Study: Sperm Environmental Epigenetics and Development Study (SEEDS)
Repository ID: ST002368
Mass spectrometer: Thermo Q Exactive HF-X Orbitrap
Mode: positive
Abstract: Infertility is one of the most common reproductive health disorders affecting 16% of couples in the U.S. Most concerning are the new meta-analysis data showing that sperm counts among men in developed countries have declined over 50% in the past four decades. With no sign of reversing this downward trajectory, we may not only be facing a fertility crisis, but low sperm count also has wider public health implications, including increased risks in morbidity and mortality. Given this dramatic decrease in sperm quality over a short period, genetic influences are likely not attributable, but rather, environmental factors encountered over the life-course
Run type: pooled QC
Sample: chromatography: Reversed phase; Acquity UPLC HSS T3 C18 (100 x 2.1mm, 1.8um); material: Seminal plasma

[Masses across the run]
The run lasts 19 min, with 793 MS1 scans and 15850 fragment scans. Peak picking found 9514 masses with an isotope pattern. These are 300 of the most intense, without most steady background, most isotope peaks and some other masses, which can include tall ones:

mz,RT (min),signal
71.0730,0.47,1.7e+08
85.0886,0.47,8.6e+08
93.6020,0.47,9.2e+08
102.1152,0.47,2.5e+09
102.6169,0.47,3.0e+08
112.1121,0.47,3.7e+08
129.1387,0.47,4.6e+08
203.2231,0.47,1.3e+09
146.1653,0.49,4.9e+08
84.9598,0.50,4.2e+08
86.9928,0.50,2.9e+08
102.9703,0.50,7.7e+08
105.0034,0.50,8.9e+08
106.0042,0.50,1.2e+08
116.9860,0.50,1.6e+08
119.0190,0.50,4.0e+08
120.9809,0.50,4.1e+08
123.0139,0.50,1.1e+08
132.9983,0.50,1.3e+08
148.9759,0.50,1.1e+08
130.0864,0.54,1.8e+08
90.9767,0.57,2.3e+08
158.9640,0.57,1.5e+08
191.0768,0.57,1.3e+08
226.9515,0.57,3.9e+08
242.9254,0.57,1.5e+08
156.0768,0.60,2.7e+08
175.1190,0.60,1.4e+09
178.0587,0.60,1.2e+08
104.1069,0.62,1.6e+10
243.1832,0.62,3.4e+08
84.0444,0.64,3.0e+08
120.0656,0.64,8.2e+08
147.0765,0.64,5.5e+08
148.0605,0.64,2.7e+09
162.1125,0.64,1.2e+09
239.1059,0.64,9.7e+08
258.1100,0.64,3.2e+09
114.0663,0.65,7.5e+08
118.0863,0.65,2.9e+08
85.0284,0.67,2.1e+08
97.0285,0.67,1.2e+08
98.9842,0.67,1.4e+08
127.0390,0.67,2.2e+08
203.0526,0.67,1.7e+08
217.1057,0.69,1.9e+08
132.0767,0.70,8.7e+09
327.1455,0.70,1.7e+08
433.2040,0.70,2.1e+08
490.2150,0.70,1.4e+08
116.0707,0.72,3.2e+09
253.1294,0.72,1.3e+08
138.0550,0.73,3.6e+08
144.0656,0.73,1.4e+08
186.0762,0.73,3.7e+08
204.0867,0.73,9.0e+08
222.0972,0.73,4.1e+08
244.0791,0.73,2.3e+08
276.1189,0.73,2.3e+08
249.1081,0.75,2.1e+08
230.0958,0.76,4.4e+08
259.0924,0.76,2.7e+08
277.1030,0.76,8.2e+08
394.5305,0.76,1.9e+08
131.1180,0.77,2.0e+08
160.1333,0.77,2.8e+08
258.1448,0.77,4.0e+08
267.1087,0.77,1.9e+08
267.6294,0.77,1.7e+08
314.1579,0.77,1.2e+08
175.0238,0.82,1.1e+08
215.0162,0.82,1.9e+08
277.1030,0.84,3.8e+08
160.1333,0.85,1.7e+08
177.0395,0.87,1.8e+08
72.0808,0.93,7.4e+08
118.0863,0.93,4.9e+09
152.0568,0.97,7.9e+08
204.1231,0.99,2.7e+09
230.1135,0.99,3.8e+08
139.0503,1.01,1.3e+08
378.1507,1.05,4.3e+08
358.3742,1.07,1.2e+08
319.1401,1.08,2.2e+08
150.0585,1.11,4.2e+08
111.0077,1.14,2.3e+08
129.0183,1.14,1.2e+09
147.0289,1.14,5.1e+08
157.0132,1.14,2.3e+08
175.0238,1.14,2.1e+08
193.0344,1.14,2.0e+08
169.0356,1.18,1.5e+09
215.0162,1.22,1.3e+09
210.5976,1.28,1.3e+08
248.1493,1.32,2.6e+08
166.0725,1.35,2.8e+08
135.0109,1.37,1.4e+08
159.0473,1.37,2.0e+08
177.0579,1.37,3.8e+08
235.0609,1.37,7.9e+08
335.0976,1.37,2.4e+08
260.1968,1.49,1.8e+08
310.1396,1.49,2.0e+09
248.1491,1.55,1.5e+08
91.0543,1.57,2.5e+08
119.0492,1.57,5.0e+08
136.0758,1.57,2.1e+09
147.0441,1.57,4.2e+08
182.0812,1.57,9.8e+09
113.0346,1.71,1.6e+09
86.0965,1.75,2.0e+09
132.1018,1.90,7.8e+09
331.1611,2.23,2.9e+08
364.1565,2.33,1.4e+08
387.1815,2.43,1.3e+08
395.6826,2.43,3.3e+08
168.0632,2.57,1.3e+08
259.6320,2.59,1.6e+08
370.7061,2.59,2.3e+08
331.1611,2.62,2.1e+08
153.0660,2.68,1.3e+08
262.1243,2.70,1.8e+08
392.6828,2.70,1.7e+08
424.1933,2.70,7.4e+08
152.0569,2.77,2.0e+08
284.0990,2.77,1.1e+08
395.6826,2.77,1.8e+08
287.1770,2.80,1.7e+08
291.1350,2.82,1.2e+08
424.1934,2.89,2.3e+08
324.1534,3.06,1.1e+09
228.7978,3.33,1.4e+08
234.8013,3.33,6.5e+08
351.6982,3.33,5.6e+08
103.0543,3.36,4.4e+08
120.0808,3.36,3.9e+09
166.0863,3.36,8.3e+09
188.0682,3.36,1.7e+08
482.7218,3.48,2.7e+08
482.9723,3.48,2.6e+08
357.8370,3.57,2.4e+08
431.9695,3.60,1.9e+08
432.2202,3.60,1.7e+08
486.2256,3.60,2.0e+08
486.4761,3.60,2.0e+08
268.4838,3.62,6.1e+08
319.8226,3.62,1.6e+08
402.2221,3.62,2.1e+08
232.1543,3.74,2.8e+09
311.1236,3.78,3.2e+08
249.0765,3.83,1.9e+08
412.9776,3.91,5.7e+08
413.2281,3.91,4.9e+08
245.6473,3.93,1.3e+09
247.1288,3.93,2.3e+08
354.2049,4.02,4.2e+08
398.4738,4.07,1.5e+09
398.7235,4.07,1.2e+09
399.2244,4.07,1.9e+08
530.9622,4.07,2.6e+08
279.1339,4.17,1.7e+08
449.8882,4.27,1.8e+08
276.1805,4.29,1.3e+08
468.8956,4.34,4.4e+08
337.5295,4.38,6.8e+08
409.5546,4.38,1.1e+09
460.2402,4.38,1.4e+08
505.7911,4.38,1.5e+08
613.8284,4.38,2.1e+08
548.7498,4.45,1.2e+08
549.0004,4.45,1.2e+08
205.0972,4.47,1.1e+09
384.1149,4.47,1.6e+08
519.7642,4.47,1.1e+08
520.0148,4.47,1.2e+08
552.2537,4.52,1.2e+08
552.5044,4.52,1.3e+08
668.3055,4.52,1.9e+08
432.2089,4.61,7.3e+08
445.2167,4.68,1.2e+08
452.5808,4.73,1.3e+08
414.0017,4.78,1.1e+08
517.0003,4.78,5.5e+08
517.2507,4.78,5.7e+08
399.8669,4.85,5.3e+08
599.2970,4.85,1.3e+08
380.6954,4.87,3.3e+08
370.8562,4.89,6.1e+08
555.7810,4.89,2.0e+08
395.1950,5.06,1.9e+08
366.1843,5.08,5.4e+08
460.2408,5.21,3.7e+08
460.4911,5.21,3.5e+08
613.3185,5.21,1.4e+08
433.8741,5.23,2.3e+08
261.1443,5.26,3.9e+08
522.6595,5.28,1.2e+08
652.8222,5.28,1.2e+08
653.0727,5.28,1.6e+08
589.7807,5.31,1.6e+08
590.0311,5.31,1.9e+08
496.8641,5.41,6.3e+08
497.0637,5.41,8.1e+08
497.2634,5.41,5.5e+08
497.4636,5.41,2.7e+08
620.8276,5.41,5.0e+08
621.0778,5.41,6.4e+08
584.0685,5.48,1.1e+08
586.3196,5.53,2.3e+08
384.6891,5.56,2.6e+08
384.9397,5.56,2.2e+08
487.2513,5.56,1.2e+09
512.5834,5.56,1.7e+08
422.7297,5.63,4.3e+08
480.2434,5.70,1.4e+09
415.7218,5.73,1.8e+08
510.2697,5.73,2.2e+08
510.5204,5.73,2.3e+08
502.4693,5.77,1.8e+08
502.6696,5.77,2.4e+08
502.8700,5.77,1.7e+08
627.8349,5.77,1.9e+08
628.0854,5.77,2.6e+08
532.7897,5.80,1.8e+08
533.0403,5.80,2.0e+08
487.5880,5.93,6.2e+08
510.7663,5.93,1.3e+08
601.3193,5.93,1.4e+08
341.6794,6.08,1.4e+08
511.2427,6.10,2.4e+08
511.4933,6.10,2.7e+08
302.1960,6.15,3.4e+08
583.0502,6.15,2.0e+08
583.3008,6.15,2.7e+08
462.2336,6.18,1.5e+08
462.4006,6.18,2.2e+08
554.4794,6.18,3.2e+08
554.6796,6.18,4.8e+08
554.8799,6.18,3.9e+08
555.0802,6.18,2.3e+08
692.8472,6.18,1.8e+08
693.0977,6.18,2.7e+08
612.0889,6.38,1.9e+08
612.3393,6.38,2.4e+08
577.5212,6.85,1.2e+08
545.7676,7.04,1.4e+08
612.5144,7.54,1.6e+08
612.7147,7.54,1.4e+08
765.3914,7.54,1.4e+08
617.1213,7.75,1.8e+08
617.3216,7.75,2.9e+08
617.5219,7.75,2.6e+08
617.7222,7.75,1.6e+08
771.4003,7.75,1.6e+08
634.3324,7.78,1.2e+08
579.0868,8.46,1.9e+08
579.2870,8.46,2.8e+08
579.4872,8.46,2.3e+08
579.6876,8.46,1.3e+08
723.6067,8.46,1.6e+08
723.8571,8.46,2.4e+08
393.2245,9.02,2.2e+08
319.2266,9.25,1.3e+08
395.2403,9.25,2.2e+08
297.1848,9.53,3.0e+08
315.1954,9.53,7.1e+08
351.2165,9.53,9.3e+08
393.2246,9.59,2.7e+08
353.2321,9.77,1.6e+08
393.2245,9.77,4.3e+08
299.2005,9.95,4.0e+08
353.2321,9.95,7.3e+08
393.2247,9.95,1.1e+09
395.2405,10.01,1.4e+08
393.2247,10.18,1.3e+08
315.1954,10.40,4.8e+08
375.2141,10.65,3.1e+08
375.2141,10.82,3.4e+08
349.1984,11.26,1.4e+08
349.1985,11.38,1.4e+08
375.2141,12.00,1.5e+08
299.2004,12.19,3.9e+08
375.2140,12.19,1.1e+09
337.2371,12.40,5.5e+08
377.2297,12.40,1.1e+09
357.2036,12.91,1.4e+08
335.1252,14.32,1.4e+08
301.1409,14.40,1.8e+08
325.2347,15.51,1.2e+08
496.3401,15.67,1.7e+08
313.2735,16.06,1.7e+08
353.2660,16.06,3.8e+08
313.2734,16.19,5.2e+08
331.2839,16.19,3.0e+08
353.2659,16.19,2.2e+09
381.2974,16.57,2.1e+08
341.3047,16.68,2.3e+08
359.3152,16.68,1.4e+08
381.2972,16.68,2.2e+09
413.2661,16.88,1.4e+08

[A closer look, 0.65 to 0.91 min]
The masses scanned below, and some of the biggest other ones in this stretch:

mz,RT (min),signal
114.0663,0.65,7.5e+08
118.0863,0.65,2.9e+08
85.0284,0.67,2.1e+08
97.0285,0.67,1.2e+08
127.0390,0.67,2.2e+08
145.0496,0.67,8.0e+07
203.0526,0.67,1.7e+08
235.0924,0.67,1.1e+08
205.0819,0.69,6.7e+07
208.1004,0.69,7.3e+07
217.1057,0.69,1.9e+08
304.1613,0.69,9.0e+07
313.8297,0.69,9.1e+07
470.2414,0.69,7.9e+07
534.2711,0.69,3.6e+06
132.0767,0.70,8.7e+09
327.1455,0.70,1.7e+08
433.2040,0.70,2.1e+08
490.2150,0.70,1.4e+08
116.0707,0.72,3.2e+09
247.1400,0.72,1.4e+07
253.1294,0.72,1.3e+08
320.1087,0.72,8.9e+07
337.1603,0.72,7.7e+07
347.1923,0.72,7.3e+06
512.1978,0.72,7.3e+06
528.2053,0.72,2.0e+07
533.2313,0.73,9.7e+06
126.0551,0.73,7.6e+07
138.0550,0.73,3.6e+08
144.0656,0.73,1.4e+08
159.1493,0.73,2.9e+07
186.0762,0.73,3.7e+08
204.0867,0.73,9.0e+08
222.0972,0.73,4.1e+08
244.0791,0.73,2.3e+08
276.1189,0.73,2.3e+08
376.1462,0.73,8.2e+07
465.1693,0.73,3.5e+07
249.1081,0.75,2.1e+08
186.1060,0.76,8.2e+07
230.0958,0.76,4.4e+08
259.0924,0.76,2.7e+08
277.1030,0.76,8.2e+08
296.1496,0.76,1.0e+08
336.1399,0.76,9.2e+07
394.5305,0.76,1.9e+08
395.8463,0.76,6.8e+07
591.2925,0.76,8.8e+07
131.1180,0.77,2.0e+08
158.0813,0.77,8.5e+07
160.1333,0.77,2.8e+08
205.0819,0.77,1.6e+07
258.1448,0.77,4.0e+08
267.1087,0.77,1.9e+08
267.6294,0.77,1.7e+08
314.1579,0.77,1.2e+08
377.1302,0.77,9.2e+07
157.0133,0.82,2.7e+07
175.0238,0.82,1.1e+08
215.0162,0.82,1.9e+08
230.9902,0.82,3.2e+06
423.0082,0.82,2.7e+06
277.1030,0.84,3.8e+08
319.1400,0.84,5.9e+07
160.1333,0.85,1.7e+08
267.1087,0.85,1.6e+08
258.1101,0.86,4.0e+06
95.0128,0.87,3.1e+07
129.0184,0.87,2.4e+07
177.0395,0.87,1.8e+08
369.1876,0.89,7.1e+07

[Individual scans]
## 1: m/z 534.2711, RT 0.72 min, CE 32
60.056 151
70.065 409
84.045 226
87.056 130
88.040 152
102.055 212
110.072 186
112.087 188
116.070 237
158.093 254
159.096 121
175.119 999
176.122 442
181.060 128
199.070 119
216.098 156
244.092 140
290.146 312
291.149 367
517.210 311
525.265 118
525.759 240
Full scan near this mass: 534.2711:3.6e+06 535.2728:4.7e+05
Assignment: Fragments with one fitting formula: 158.093 C6H12N3O2+, 116.070 C5H10NO2+, 102.055 C4H8NO2+, 84.045 C4H6NO+, 70.065 C4H8N+. Commonly read as 84.045 (glutamate or glutamine fragment), 70.065 (proline immonium), though other structures fit.

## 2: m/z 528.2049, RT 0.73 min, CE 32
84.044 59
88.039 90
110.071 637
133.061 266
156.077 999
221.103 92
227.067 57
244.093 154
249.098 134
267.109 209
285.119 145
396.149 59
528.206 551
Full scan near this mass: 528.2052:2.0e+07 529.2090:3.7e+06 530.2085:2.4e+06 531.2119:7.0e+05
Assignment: Fragments: 156.077 C6H10N3O2+, 110.071 C5H8N3+. C20H30N7O10+; most likely C20H29N7O10 as [M+H]+. No structure assigned. Class: Polypeptides.
Candidates for C20H29N7O10 [M+H]+, with the chance of each:
NC(=O)CCC(NC(=O)C(N)CC(=O)O)C(=O)NC(CCC(=O)O)C(=O)NC(Cc1cnc[nH]1)C(=O)O (in silico) 0.21
not listed 0.79

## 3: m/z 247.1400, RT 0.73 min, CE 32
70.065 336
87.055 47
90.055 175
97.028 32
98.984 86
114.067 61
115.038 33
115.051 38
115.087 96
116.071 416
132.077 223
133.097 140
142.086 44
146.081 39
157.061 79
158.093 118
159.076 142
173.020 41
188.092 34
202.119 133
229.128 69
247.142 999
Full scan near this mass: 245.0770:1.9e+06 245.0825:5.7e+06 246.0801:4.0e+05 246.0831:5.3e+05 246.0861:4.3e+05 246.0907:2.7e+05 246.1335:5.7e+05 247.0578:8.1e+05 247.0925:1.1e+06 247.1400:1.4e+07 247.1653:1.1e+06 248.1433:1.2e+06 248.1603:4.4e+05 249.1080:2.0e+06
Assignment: Fragment formulas: 133.097 C5H13N2O2+, 132.077 C4H10N3O2+, 116.071 C5H10NO2+, 70.065 C4H8N+. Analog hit: Targinine | CNC(=N)NCCCC(N)C(=O)O | [M+H]+ | delta +58.0055 | +C2H2O2. Ion C9H19N4O4+, neutral C9H18N4O4. The formula is firmer than the structure.

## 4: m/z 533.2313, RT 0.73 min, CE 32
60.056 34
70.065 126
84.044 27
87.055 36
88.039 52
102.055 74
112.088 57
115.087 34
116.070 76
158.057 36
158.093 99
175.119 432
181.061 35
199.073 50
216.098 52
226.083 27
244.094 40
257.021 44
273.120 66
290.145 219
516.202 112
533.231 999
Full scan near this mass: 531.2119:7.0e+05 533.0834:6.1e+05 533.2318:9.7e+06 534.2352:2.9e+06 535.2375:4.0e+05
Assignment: Assigned ions: 175.119 C6H15N4O2+, 70.065 C4H8N+. C19H33N8O10+; most likely C19H32N8O10 as [M+H]+. No structure assigned. Class: Polypeptides.

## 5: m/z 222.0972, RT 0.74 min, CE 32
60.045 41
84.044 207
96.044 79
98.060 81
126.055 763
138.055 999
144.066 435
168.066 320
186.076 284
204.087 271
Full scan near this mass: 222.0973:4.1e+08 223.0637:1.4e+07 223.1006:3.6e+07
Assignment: Fragments: 138.055 C7H8NO2+, 126.055 C6H8NO2+. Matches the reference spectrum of N-acetylglucosamine. Formula C8H15NO6, ion [M+H]+, structure C1(O)C(O)C(CO)OC(O)C1N=C(C)O. Ambiguous: N-Acetyl-D-Mannosamine (CC(O)=NC(C=O)C(O)C(O)C(O)CO) fits too. (Organooxygen compounds)

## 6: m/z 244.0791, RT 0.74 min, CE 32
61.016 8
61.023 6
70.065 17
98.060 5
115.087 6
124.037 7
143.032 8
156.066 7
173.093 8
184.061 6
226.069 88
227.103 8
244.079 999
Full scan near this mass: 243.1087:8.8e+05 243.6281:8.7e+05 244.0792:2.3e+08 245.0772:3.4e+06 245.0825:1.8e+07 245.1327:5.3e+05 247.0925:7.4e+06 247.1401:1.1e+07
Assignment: Elutes with scan 5, and the two masses fit one molecule, C8H15NO6, as [M+H]+ there and [M+Na]+ here. So this ion is probably C8H15NNaO6+.
Candidates for C8H15NO6 [M+Na]+, with the chance of each:
N-Acetyl-D-Mannosamine, CC(=O)NC(C=O)C(O)C(O)C(O)CO 0.10
N-acetylglucosamine, CC(=O)NC1C(O)OC(CO)C(O)C1O 0.06
not listed 0.84

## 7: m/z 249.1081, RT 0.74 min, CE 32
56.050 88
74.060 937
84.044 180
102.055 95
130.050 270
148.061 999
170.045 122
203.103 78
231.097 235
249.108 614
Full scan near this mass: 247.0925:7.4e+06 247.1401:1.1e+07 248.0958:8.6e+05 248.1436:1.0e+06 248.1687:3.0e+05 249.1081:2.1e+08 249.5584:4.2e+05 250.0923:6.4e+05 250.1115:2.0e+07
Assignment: The ion is C9H17N2O6+. Class: Carboxylic acids and derivatives.

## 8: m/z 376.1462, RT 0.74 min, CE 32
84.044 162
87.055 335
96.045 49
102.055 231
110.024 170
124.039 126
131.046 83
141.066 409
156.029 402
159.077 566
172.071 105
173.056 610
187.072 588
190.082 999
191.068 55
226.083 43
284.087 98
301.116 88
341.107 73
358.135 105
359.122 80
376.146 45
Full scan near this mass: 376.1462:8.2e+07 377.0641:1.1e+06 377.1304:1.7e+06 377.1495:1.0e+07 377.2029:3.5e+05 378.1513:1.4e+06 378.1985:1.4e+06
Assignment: Assigned product ions: 190.082 C6H12N3O4+, 173.056 C6H9N2O4+. C13H22N5O8+; most likely C13H21N5O8 as [M+H]+. No structure assigned. Class: Polypeptides.
Candidates for C13H21N5O8 [M+H]+, with the chance of each:
NCC(=O)NC(CCC(=O)O)C(=O)NC(CC(N)=O)C(=O)NCC(=O)O (in silico) 0.18
not listed 0.82

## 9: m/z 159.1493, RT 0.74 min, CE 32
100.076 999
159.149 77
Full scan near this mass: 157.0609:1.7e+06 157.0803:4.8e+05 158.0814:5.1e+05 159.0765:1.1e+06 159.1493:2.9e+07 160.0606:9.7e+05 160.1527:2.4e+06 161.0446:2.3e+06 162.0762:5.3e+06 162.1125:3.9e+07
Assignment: C8H19N2O+; most likely C8H19N2O as [M]+. No structure assigned.
Candidates for C8H19N2O [M]+, with the chance of each:
3-acetamidopropyl(trimethyl)azanium, CC(=O)NCCC[N+](C)(C)C 0.48
not listed 0.52

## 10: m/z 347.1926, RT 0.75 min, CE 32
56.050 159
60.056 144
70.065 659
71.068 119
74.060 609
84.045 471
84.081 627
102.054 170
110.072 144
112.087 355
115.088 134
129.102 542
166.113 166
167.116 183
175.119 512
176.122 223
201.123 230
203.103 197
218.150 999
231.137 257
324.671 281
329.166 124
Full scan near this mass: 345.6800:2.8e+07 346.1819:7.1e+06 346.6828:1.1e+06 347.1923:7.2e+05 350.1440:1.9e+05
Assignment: Losses from the precursor: C5H7NO3 to 218.150. C14H27N4O6+; most likely C14H26N4O6 as [M+H]+. No structure assigned. Class: Carboxylic acids and derivatives. A better scan would help confirm this. The spectrum may be mixed.
Candidates for C14H26N4O6 [M+H]+, with the chance of each:
NC(CCC(=O)NCCCCNC(=O)CCC(N)C(=O)O)C(=O)O 0.06
CC(NC(=O)C(CCCCN)NC(=O)CCC(N)C(=O)O)C(=O)O (in silico) 0.05
not listed 0.89

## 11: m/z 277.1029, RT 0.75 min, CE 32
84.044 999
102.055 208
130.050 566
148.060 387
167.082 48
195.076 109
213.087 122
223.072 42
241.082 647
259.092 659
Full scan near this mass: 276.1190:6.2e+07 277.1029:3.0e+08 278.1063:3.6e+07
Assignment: C10H17N2O7+; most likely C10H16N2O7 as [M+H]+. No structure assigned. Class: Carboxylic acids and derivatives.
Candidates for C10H16N2O7 [M+H]+, with the chance of each:
Glu-glu, NC(CCC(=O)O)C(=O)NC(CCC(=O)O)C(=O)O 0.19
.gamma.-Glutamyl-L-glutamic Acid, NC(CCC(=O)NC(CCC(=O)O)C(=O)O)C(=O)O 0.04
not listed 0.77

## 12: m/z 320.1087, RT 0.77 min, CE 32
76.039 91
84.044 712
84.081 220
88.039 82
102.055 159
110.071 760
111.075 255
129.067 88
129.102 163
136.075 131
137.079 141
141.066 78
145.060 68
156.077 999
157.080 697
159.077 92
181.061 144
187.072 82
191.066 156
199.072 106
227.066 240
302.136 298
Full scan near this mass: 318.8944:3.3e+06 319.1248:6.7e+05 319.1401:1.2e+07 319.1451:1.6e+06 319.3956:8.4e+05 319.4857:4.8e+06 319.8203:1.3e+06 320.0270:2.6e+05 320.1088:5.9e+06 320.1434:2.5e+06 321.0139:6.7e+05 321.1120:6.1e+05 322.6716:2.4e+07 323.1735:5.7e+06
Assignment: Fragment formulas: 227.066 C9H11N2O5+, 156.077 C6H10N3O2+, 129.102 C6H13N2O+, 110.071 C5H8N3+, 84.081 C5H10N+, 84.044 C4H6NO+. [M+H]+ of C11H17N3O8; a weak lead is Glutamyl-aspartyl-glycine, NC(CCC(=O)O)C(=O)NC(CC(=O)O)C(=O)NCC(=O)O or something close to it. The spectrum may be mixed.
Candidates for C11H17N3O8 [M+H]+, with the chance of each:
Glutamyl-aspartyl-glycine, NC(CCC(=O)O)C(=O)NC(CC(=O)O)C(=O)NCC(=O)O 0.38
not listed 0.62

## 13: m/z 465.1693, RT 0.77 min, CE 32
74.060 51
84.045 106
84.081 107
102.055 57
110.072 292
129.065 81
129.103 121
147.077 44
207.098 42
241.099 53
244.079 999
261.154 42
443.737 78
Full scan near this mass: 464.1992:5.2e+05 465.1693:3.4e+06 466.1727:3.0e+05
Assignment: Comes out with scan 5, and the two masses fit one molecule, C8H15NO6, as [M+H]+ there and [2M+Na]+ here. Without that clue: Tentatively N-Acetyl-D-Mannosamine, CC(=O)NC(C=O)C(O)C(O)C(O)CO (C8H15NO6, [2M+Na]+). Class: Organooxygen compounds. Another ion of the same compound would help confirm this.

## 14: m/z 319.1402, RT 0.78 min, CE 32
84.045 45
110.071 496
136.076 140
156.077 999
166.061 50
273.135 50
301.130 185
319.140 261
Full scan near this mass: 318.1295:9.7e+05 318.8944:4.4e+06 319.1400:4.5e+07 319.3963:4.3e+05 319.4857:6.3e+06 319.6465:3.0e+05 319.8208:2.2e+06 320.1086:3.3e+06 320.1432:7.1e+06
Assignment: Losses from the precursor: H2O to 301.130. Fragments: 301.130 C15H17N4O3+, 273.135 C14H17N4O2+, 166.061 C7H8N3O2+, 156.077 C6H10N3O2+, 136.076 C8H10NO+, 110.071 C5H8N3+. [M+H]+ of C15H18N4O4; probably YH dipeptide, NC(Cc1ccc(O)cc1)C(=O)NC(Cc1cnc[nH]1)C(=O)O or a near isomer. Class: Carboxylic acids and derivatives.

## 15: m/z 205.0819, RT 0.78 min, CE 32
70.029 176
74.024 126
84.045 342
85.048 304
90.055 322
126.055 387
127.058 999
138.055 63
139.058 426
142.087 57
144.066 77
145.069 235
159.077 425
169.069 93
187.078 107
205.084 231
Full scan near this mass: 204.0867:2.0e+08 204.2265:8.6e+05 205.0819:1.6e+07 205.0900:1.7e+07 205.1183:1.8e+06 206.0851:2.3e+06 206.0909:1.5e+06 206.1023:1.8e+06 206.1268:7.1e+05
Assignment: Losses from the precursor: CH2O2 to 159.077. The ion is C7H13N2O5+. A better scan would help confirm this. The spectrum may be mixed.

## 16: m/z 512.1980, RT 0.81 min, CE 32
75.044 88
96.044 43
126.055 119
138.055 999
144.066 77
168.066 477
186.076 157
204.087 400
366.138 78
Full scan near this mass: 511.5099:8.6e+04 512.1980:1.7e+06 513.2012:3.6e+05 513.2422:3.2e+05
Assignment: [M+H-H2O]+ of C20H35NO15; a weak lead is globo-H, CC(=O)NC1C(O)OC(CO)C(O)C1OC1OC(CO)C(O)C(O)C1OC1OC(C)C(O)C(O)C1O or something close to it. Class: Organooxygen compounds.
Candidates for C20H35NO15 [M+H-H2O]+, with the chance of each:
globo-H, CC(=O)NC1C(O)OC(CO)C(O)C1OC1OC(CO)C(O)C(O)C1OC1OC(C)C(O)C(O)C1O 0.31
Glycan Le-X Trisaccharide, CC(=O)NC1C(O)OC(CO)C(OC2OC(CO)C(O)C(O)C2O)C1OC1OC(C)C(O)C(O)C1O 0.08
Glycan Le-A Trisaccharide, CC(=O)NC1C(O)OC(CO)C(OC2OC(C)C(O)C(O)C2O)C1OC1OC(CO)C(O)C(O)C1O 0.06
not listed 0.55

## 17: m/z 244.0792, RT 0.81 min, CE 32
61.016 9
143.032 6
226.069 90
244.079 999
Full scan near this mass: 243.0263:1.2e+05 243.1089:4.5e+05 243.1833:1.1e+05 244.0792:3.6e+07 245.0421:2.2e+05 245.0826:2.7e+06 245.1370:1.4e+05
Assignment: Appears at about the same time as scan 5, and the two masses fit one molecule, C8H15NO6, as [M+H]+ there and [M+Na]+ here. Going by this scan only: Losses from the precursor: H2O to 226.069. Fragment formulas: 226.069 C8H13NNaO5+, 143.032 C4H8NaO4+. Tentatively N-Acetyl-D-Mannosamine, CC(=O)NC(C=O)C(O)C(O)C(O)CO (C8H15NO6, [M+Na]+). Class: Organooxygen compounds.
Candidates for C8H15NO6 [M+Na]+, with the chance of each:
N-Acetyl-D-Mannosamine, CC(=O)NC(C=O)C(O)C(O)C(O)CO 0.68
N-acetylglucosamine, CC(=O)NC1C(O)OC(CO)C(O)C1O 0.07
not listed 0.25

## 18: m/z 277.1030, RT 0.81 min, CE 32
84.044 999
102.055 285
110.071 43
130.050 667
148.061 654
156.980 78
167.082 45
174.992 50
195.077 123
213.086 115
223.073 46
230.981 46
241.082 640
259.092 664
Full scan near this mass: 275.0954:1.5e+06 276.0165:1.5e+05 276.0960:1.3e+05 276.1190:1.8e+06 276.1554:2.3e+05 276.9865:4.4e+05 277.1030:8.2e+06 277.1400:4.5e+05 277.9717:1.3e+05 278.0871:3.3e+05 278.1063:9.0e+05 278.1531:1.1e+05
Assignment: Losses from the precursor: H2O to 259.092, 2 H2O to 241.082, CH2O2 + H2O to 213.086, C5H7NO3 to 148.061. Assigned product ions: 130.050 C5H8NO3+, 84.044 C4H6NO+. [M+H]+ of C10H16N2O7; a weak lead is Glu-glu, NC(CCC(=O)O)C(=O)NC(CCC(=O)O)C(=O)O or something close to it. Class: Carboxylic acids and derivatives.

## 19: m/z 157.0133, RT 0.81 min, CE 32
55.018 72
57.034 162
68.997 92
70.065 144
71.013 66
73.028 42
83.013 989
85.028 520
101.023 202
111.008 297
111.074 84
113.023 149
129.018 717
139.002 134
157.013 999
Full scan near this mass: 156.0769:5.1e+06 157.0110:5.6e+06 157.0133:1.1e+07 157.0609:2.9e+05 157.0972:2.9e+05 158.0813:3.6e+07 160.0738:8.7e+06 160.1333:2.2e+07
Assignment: Losses from the precursor: CO to 129.018, CO2 to 113.023, CH2O2 to 111.008, C2H2O3 to 83.013. Fragments with one fitting formula: 129.018 C5H5O4+, 111.008 C5H3O3+, 101.023 C4H5O3+, 85.028 C4H5O2+, 83.013 C4H3O2+.

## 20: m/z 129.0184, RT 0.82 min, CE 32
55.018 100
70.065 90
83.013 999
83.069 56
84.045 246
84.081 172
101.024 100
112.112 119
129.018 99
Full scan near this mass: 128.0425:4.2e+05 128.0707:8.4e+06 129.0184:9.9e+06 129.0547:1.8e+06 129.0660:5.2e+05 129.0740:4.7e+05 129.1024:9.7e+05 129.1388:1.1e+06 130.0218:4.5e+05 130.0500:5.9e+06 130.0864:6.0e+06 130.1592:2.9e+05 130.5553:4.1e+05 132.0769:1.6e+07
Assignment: Losses from the precursor: CH2O2 to 83.013, C2H2O3 to 55.018. Fragments with one fitting formula: 101.024 C4H5O3+, 83.013 C4H3O2+, 55.018 C3H3O+.

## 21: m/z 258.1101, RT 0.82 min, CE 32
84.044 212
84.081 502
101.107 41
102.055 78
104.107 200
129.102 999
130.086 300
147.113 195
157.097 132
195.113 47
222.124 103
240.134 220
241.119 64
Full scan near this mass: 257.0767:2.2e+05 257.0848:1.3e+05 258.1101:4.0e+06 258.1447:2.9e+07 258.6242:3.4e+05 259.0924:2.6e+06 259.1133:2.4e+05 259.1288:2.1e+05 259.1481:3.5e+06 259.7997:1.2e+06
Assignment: Peaks explained: 130.086 C6H12NO2+, 84.081 C5H10N+, 84.044 C4H6NO+. The ion is C8H21NO6P+. The spectrum may be mixed.

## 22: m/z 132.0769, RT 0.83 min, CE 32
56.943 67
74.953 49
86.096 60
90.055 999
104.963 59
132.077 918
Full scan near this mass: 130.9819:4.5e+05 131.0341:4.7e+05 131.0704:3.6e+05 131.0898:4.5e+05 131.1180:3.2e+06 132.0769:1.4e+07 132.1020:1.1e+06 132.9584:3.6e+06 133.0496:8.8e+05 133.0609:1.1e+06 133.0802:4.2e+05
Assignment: Likely Creatine, CN(CC(=O)O)C(=N)N (C4H9N3O2, [M+H]+). Class: Carboxylic acids and derivatives.
Candidates for C4H9N3O2 [M+H]+, with the chance of each:
Creatine, CN(CC(=O)O)C(=N)N 0.86
not listed 0.14

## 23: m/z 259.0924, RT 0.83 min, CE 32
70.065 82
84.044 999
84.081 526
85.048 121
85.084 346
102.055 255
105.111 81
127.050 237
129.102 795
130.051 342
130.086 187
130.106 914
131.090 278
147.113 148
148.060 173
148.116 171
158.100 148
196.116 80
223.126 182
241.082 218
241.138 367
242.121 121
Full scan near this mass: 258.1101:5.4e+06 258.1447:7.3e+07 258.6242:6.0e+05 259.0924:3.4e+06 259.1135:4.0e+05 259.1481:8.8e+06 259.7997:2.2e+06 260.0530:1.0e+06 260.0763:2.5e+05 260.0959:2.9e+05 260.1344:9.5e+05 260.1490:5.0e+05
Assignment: Comes out with scan 11, and together they fit one molecule, C10H16N2O7, as [M+H]+ there and [M+H-H2O]+ here. That would make the ion C10H15N2O6+.

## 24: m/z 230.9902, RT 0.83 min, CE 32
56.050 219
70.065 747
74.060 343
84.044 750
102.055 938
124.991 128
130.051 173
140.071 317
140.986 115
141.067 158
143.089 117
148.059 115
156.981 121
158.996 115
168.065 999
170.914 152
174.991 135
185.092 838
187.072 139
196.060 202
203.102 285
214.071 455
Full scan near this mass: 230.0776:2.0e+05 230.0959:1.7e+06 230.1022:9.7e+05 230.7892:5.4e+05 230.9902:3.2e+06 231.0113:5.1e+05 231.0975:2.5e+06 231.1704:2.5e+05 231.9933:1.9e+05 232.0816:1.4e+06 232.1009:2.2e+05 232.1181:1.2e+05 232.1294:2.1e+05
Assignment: Unassigned. The spectrum may be mixed.

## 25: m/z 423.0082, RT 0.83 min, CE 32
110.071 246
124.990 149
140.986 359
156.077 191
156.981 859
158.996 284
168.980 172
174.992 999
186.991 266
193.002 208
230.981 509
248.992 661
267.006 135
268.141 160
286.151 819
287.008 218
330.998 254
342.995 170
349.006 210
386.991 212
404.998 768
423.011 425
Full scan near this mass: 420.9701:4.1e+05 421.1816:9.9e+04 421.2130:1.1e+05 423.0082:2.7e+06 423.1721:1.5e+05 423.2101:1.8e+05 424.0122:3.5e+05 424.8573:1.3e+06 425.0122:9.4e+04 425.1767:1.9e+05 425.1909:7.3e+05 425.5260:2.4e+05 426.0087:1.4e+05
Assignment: Losses from the precursor: H2O to 404.998. Fragments with one fitting formula: 156.077 C6H10N3O2+, 110.071 C5H8N3+. Commonly read as 110.071 (histidine immonium), though other structures fit.

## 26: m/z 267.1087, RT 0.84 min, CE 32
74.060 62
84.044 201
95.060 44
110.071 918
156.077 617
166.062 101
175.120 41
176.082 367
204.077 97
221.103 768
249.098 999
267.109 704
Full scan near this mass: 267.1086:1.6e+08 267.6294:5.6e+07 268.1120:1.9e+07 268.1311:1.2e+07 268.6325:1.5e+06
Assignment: Losses from the precursor: H2O to 249.098, CH2O2 to 221.103. Fragment formulas: 249.098 C11H13N4O3+, 221.103 C10H13N4O2+, 110.071 C5H8N3+. [M+H]+ of C11H14N4O4; a weak lead is O=C1CCC(C(=O)NC(Cc2cnc[nH]2)C(=O)O)N1 or something close to it. Class: Carboxylic acids and derivatives.

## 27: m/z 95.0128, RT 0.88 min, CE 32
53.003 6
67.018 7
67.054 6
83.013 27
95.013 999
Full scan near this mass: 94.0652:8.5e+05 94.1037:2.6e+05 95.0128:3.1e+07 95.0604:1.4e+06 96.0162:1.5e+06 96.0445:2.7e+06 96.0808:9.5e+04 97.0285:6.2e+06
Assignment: Losses from the precursor: CO to 67.018, C2H2O to 53.003. The ion is C5H3O2+. A better scan would help confirm this.

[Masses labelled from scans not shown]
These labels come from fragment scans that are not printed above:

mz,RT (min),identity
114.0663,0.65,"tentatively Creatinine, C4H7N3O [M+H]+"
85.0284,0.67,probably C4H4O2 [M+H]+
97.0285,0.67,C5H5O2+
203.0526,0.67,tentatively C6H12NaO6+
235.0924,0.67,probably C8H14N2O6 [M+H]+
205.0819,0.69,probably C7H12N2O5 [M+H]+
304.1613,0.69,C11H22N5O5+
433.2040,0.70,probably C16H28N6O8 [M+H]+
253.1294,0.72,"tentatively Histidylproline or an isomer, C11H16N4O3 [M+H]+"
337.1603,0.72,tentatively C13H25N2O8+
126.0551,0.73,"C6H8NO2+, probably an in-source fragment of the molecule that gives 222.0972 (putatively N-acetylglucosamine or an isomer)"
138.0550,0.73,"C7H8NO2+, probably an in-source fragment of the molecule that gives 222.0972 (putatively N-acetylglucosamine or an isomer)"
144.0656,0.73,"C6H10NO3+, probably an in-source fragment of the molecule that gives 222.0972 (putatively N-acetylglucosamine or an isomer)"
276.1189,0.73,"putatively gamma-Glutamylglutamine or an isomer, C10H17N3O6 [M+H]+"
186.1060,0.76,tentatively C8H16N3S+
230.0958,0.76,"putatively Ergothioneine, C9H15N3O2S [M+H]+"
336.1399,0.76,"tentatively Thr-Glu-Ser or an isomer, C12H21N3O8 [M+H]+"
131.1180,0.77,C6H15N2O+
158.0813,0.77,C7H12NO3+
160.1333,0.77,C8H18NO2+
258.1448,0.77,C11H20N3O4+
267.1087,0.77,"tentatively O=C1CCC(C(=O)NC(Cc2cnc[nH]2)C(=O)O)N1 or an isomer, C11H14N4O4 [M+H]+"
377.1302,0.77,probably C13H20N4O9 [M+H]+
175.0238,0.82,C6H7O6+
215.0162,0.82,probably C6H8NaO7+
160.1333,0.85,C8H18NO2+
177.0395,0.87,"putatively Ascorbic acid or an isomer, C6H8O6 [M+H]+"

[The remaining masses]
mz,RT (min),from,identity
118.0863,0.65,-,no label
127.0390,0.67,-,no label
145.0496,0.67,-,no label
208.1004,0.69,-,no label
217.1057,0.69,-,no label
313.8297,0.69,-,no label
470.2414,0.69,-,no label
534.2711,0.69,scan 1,no label
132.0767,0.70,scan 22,"likely Creatine, C4H9N3O2 [M+H]+"
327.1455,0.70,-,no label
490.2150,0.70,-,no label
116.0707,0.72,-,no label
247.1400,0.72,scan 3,probably C9H18N4O4 [M+H]+
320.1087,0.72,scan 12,"tentatively Glutamyl-aspartyl-glycine or an isomer, C11H17N3O8 [M+H]+ (the spectrum may be mixed)"
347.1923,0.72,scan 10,probably C14H26N4O6 [M+H]+ (the spectrum may be mixed)
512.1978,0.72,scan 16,"tentatively globo-H or an isomer, C20H35NO15 [M+H-H2O]+"
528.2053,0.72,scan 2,probably C20H29N7O10 [M+H]+
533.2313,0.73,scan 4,probably C19H32N8O10 [M+H]+
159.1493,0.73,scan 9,probably C8H19N2O [M]+
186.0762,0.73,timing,probably [M+H-2H2O]+ of the molecule that gives 222.0972 (putatively N-acetylglucosamine or an isomer)
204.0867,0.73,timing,probably [M+H-H2O]+ of the molecule that gives 222.0972 (putatively N-acetylglucosamine or an isomer)
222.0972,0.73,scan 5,"putatively N-acetylglucosamine or an isomer, C8H15NO6 [M+H]+"
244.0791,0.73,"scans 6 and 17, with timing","tentatively N-Acetyl-D-Mannosamine, C8H15NO6 [M+Na]+, though it may just be [M+Na]+ of the molecule that gives 222.0972 (putatively N-acetylglucosamine or an isomer)"
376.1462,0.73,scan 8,probably C13H21N5O8 [M+H]+
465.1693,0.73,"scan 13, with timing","tentatively N-Acetyl-D-Mannosamine, C8H15NO6 [2M+Na]+, though it may just be [2M+Na]+ of the molecule that gives 222.0972 (putatively N-acetylglucosamine or an isomer)"
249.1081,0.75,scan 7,C9H17N2O6+
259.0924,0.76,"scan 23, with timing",probably [M+H-H2O]+ of the molecule that gives 277.1030 (C10H16N2O7)
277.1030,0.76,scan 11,probably C10H16N2O7 [M+H]+
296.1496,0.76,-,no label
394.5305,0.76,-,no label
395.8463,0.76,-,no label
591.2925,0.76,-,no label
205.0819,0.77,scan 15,probably C7H13N2O5+ (the spectrum may be mixed)
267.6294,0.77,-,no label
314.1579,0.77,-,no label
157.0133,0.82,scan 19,no label
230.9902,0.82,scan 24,no label
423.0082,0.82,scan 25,no label
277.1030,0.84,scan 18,"tentatively Glu-glu or an isomer, C10H16N2O7 [M+H]+"
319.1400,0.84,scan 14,"likely YH dipeptide or an isomer, C15H18N4O4 [M+H]+"
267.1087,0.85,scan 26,"tentatively O=C1CCC(C(=O)NC(Cc2cnc[nH]2)C(=O)O)N1 or an isomer, C11H14N4O4 [M+H]+"
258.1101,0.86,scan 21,probably C8H21NO6P+ (the spectrum may be mixed)
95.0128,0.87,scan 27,probably C5H3O2+
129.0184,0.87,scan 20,no label
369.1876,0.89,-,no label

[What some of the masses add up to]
- At 0.73 min, 6 masses probably come from one molecule, putatively N-acetylglucosamine or an isomer (C8H15NO6): 222.0972 [M+H]+, 204.0867 [M+H-H2O]+, 186.0762 [M+H-2H2O]+, 126.0551 fragment, 138.0550 fragment and 144.0656 fragment.
- At 0.76 min, 2 masses probably come from one molecule, C10H16N2O7: 277.1030 [M+H]+ and 259.0924 [M+H-H2O]+.